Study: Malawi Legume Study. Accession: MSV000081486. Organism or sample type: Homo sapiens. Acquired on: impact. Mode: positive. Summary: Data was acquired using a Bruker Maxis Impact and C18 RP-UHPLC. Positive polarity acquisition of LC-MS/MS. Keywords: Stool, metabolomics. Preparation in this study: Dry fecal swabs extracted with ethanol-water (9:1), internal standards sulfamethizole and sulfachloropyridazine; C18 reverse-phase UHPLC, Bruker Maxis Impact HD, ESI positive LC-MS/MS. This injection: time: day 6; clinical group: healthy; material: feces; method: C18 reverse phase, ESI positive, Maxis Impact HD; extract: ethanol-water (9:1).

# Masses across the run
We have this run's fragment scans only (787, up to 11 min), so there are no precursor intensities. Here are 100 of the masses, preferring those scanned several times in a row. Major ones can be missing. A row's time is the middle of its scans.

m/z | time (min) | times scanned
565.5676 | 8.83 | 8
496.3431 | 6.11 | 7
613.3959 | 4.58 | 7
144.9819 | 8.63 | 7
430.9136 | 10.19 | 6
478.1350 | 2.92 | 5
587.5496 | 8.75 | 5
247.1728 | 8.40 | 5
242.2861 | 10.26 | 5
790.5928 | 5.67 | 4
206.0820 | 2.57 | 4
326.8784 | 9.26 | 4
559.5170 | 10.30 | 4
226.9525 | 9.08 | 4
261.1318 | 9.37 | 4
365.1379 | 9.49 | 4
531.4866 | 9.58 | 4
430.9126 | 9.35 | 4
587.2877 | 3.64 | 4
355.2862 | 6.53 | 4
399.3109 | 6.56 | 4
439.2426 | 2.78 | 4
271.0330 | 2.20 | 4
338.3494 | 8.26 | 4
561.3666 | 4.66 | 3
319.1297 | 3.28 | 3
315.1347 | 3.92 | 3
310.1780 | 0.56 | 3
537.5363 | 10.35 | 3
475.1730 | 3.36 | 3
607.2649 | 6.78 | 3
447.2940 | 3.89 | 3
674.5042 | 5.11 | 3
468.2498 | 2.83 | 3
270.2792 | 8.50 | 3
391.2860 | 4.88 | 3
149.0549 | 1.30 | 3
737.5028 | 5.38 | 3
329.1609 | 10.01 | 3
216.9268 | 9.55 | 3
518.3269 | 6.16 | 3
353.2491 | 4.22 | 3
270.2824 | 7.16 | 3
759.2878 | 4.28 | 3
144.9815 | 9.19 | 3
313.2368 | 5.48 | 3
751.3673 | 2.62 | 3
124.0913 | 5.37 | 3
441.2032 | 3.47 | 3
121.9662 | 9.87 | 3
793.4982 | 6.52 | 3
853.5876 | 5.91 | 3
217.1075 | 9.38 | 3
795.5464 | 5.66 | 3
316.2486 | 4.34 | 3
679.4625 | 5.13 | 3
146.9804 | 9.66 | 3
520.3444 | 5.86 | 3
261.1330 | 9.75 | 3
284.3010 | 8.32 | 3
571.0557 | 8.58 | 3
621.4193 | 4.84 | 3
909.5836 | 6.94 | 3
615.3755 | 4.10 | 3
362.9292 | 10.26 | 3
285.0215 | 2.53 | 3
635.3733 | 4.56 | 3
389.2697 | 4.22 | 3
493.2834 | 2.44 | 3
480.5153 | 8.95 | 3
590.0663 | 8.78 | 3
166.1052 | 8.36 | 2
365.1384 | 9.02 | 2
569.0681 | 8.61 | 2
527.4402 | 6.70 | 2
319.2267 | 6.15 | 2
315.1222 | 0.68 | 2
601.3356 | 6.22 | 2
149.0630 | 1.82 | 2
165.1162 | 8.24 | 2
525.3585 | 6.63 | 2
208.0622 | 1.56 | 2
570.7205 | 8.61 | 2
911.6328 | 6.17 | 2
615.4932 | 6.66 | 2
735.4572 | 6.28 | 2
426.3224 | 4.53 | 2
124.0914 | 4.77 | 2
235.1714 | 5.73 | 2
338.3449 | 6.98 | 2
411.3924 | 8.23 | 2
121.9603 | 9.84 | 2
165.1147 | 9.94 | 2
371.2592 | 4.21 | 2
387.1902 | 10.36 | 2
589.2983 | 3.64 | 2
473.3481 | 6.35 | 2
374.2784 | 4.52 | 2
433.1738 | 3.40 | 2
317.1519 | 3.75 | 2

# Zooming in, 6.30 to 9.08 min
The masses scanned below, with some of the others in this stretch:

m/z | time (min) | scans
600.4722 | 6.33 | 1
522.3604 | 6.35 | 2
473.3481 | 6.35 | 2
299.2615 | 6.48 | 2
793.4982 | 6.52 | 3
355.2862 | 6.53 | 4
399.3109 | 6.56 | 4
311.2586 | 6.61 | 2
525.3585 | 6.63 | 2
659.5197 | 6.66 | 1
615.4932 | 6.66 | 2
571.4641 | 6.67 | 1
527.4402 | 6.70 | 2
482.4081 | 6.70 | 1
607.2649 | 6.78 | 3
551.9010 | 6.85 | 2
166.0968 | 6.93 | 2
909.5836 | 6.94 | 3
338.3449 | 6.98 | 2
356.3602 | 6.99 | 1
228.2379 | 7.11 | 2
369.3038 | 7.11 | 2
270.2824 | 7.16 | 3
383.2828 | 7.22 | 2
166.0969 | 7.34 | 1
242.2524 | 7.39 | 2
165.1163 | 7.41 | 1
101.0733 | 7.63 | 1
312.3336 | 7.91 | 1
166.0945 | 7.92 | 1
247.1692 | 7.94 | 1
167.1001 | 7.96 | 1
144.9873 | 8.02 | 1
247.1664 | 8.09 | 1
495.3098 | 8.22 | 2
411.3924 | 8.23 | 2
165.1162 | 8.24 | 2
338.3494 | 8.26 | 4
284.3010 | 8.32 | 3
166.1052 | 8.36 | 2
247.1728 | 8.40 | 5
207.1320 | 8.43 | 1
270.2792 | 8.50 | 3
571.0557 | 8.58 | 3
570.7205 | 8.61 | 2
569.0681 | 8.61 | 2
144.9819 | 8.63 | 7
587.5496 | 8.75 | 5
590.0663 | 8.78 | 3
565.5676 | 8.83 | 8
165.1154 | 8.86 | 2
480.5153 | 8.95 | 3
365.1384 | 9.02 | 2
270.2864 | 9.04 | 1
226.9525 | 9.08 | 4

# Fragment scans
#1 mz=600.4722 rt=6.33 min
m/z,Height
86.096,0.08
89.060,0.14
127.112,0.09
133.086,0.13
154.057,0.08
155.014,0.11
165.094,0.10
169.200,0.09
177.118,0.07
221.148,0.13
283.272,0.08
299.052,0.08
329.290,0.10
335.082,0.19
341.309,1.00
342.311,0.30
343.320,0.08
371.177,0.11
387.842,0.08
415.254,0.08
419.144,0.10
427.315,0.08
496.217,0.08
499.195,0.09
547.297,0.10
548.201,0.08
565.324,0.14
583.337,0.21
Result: Fragments with one fitting formula: 89.060 C4H9O2+, 86.096 C5H12N+. No formula scored well. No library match.

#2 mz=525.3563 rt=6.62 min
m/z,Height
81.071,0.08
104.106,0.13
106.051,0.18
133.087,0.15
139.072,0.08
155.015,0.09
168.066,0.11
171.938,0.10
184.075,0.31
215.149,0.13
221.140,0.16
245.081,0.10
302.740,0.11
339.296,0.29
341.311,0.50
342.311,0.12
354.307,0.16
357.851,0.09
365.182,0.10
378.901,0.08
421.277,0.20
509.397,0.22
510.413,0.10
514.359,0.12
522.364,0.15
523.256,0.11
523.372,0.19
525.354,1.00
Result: Fragments with one fitting formula: 104.106 C5H14NO+, 81.071 C6H9+. Possible markers: 104.106 (choline). No formula scored well. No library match.

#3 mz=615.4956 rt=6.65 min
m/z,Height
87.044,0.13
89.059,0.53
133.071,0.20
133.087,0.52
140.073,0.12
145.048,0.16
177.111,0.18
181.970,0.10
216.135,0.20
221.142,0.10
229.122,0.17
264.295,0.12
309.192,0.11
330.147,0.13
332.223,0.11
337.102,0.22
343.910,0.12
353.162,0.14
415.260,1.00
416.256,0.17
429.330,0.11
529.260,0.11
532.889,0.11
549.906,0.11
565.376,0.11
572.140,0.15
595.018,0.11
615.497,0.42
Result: Fragments with one fitting formula: 89.059 C4H9O2+, 87.044 C4H7O2+. Possible markers: 89.059 (polyethylene glycol unit). No formula scored well. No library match.

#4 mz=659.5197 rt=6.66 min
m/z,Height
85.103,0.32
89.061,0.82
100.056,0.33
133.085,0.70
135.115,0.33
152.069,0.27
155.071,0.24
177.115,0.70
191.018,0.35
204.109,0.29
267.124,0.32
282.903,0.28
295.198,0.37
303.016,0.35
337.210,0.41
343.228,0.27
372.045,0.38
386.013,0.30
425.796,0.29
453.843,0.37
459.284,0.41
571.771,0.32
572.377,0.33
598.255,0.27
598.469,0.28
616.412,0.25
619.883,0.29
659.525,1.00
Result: Tentative composition C39H72NaO6+. This spectrum alone may not be enough to confirm it. Much of the strong signal is not assigned to this ion.

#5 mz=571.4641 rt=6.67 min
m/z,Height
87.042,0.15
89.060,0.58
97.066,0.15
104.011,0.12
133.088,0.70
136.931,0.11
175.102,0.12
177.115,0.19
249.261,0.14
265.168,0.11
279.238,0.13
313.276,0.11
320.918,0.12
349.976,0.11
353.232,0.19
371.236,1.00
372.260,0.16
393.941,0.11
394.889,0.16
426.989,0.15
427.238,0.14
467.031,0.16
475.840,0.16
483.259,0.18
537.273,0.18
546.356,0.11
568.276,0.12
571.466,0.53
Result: Fragments with one fitting formula: 89.060 C4H9O2+. Possible markers: 89.060 (polyethylene glycol unit). No formula scored well. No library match.

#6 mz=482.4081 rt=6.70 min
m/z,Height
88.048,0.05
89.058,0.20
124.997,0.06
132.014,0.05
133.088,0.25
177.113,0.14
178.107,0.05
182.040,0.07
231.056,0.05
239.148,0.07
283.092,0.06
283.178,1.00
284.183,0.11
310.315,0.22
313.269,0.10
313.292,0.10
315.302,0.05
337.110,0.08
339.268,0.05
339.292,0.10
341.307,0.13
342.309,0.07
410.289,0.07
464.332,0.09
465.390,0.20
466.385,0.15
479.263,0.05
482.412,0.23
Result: Tentative composition C25H56NO7+. This spectrum alone may not be enough to confirm it.
Peak formulas, by exact mass:
  178.107 = C7H16NO4+
  239.148 = C10H23O6+
  283.178 = C12H27O7+ (loss of C13H29N)

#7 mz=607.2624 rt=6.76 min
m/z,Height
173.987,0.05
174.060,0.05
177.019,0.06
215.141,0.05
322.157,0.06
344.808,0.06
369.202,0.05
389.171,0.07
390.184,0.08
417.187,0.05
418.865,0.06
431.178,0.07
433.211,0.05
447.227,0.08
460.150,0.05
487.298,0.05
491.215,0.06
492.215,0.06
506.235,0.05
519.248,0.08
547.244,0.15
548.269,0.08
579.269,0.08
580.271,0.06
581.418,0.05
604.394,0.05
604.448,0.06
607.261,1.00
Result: Mass differences fit CO to 579.269, C2H4O2 to 547.244. No formula scored well. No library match.

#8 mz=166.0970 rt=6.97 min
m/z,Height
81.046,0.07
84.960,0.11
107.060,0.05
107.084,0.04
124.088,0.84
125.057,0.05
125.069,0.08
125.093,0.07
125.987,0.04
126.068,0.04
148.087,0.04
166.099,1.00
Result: Candidate ion formulas, none certain: C8H12N3O+, score 0.72. If right, neutral C8H11N3O, [M+H]+. Assuming C8H12N3O+: fragments: 148.087 C8H10N3+, 107.060 C6H7N2+, 81.046 C4H5N2+. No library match.

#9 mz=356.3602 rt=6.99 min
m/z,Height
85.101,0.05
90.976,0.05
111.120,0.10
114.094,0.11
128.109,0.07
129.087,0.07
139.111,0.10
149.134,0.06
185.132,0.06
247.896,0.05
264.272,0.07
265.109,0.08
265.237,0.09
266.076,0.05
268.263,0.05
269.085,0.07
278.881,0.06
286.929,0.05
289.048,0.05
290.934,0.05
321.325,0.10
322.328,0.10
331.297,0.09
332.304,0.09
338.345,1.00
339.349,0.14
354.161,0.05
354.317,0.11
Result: Mass differences fit H2O + NH3 to 321.325. Fragments with one fitting formula: 149.134 C11H17+, 85.101 C6H13+. No formula scored well. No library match.

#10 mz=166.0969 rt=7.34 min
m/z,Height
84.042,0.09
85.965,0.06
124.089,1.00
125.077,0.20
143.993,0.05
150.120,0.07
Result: Candidate ion formulas, none certain: C8H12N3O+, score 0.08. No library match.

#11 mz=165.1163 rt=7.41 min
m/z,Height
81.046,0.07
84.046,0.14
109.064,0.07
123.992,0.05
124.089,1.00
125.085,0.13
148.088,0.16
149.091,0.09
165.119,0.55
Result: Fragments with one fitting formula: 81.046 C4H5N2+. No formula scored well. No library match.

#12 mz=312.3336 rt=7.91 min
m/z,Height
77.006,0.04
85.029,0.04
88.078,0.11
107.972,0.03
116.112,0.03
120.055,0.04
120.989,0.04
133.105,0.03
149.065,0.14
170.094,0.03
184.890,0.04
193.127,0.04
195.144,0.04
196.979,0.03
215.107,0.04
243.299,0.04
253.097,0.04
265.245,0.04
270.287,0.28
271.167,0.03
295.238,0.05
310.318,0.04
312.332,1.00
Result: Mass differences fit C3H6 to 270.287. Fragments with one fitting formula: 85.029 C4H5O2+. No formula scored well. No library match.

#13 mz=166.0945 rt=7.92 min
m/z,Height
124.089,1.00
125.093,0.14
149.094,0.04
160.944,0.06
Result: Ion C10H13O2+, likely [M+H]+ of C10H12O2; structure open. What was isolated is the M+1 isotope of that ion.

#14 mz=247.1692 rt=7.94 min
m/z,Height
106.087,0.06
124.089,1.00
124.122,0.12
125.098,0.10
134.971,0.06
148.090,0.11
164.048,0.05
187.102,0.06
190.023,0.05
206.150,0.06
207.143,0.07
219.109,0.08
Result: Tentative composition C16H23O2+.

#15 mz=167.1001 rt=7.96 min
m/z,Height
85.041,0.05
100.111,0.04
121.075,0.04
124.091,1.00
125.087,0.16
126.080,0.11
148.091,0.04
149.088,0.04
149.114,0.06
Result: Tentative composition C8H12N3O+. What was isolated is the M+1 isotope of that ion.

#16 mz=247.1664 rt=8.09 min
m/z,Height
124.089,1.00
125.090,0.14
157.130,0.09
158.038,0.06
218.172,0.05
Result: Composition C12H19N6+; not identified further. This scan alone may not settle the call. Much of the strong signal is not assigned to this ion.

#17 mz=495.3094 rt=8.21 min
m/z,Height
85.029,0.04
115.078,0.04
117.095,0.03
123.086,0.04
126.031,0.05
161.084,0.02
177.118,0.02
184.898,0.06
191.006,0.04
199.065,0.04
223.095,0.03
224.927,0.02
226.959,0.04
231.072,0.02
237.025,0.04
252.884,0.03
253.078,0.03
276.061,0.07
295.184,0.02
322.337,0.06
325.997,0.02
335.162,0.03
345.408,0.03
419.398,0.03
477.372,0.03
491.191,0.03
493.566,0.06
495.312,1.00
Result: Tentative composition C29H44NaO5+. This ion alone may not settle the call.

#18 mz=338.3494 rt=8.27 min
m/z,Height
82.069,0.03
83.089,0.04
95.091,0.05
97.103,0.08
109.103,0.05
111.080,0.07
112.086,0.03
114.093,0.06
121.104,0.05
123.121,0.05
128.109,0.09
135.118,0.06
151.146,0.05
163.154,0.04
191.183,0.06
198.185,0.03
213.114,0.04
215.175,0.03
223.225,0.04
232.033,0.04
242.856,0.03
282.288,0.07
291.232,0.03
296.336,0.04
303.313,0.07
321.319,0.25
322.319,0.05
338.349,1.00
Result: Mass differences fit H2O + NH3 to 303.313, C4H8 to 282.288. Fragments with one fitting formula: 114.093 C6H12NO+. No formula scored well. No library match.

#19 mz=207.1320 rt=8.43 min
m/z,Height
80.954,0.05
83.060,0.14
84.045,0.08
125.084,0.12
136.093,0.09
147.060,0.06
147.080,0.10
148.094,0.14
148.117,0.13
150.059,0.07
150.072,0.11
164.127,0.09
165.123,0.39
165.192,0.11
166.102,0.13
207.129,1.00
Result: Mass differences fit HNCO to 164.127. Fragments with one fitting formula: 165.123 C6H17N2O3+. No formula scored well. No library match.

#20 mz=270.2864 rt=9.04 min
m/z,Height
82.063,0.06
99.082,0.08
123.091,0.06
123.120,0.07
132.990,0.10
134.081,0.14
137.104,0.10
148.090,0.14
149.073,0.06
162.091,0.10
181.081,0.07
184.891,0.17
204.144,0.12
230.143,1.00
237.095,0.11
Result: No formula scored well. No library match.

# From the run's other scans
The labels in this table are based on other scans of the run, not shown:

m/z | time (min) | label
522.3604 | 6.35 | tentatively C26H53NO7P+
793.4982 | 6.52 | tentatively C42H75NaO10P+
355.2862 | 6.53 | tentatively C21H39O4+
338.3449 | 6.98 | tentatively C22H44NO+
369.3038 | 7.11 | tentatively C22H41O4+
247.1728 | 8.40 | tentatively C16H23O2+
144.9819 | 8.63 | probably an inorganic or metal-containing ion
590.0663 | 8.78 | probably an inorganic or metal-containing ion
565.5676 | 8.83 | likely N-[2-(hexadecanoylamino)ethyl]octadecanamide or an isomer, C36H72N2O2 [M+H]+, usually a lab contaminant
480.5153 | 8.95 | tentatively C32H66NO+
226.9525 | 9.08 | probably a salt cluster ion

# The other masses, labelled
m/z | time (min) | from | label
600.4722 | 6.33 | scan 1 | unassigned
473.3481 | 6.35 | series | probably a PEG-type polymer or detergent, one of a series with steps of C2H4O
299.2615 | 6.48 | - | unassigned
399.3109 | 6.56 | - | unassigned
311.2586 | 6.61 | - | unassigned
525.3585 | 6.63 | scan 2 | unassigned
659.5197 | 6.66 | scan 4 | tentatively C39H72NaO6+ (the spectrum may be mixed)
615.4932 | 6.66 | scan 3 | unassigned
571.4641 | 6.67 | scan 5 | unassigned
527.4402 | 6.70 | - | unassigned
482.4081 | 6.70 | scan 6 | tentatively C25H56NO7+
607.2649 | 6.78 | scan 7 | unassigned
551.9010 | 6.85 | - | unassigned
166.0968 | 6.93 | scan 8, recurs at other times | unassigned (perhaps background, or a peak's tail)
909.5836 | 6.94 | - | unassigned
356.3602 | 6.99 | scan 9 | unassigned
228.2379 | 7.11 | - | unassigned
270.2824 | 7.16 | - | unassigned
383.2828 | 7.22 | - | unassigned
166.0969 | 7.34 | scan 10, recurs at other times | unassigned (perhaps background, or a peak's tail)
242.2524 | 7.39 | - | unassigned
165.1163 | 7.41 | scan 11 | unassigned
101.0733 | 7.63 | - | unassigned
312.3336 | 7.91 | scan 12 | unassigned
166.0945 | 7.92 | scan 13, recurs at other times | perhaps an isotope peak of C10H13O2+ (perhaps background, or a peak's tail)
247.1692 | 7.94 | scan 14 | tentatively C16H23O2+
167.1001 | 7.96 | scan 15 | perhaps an isotope peak of C8H12N3O+
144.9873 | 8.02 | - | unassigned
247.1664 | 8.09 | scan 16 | probably C12H19N6+ (the spectrum may be mixed)
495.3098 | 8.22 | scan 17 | tentatively C29H44NaO5+
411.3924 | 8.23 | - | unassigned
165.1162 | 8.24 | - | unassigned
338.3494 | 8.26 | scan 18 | unassigned
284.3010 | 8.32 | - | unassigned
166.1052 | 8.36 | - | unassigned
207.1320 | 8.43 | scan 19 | unassigned
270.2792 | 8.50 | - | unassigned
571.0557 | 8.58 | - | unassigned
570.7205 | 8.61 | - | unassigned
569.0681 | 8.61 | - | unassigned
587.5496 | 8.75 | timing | probably [M+Na]+ of the molecule that gives 565.5676 (likely N-[2-(hexadecanoylamino)ethyl]octadecanamide or an isomer), usually a lab contaminant
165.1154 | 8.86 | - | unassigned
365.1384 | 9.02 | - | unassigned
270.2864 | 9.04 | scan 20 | unassigned

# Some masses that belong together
- At 8.83 min, 2 masses probably come from one molecule, likely N-[2-(hexadecanoylamino)ethyl]octadecanamide or an isomer (C36H72N2O2), usually a lab contaminant: 565.5676 [M+H]+ and 587.5496 [M+Na]+.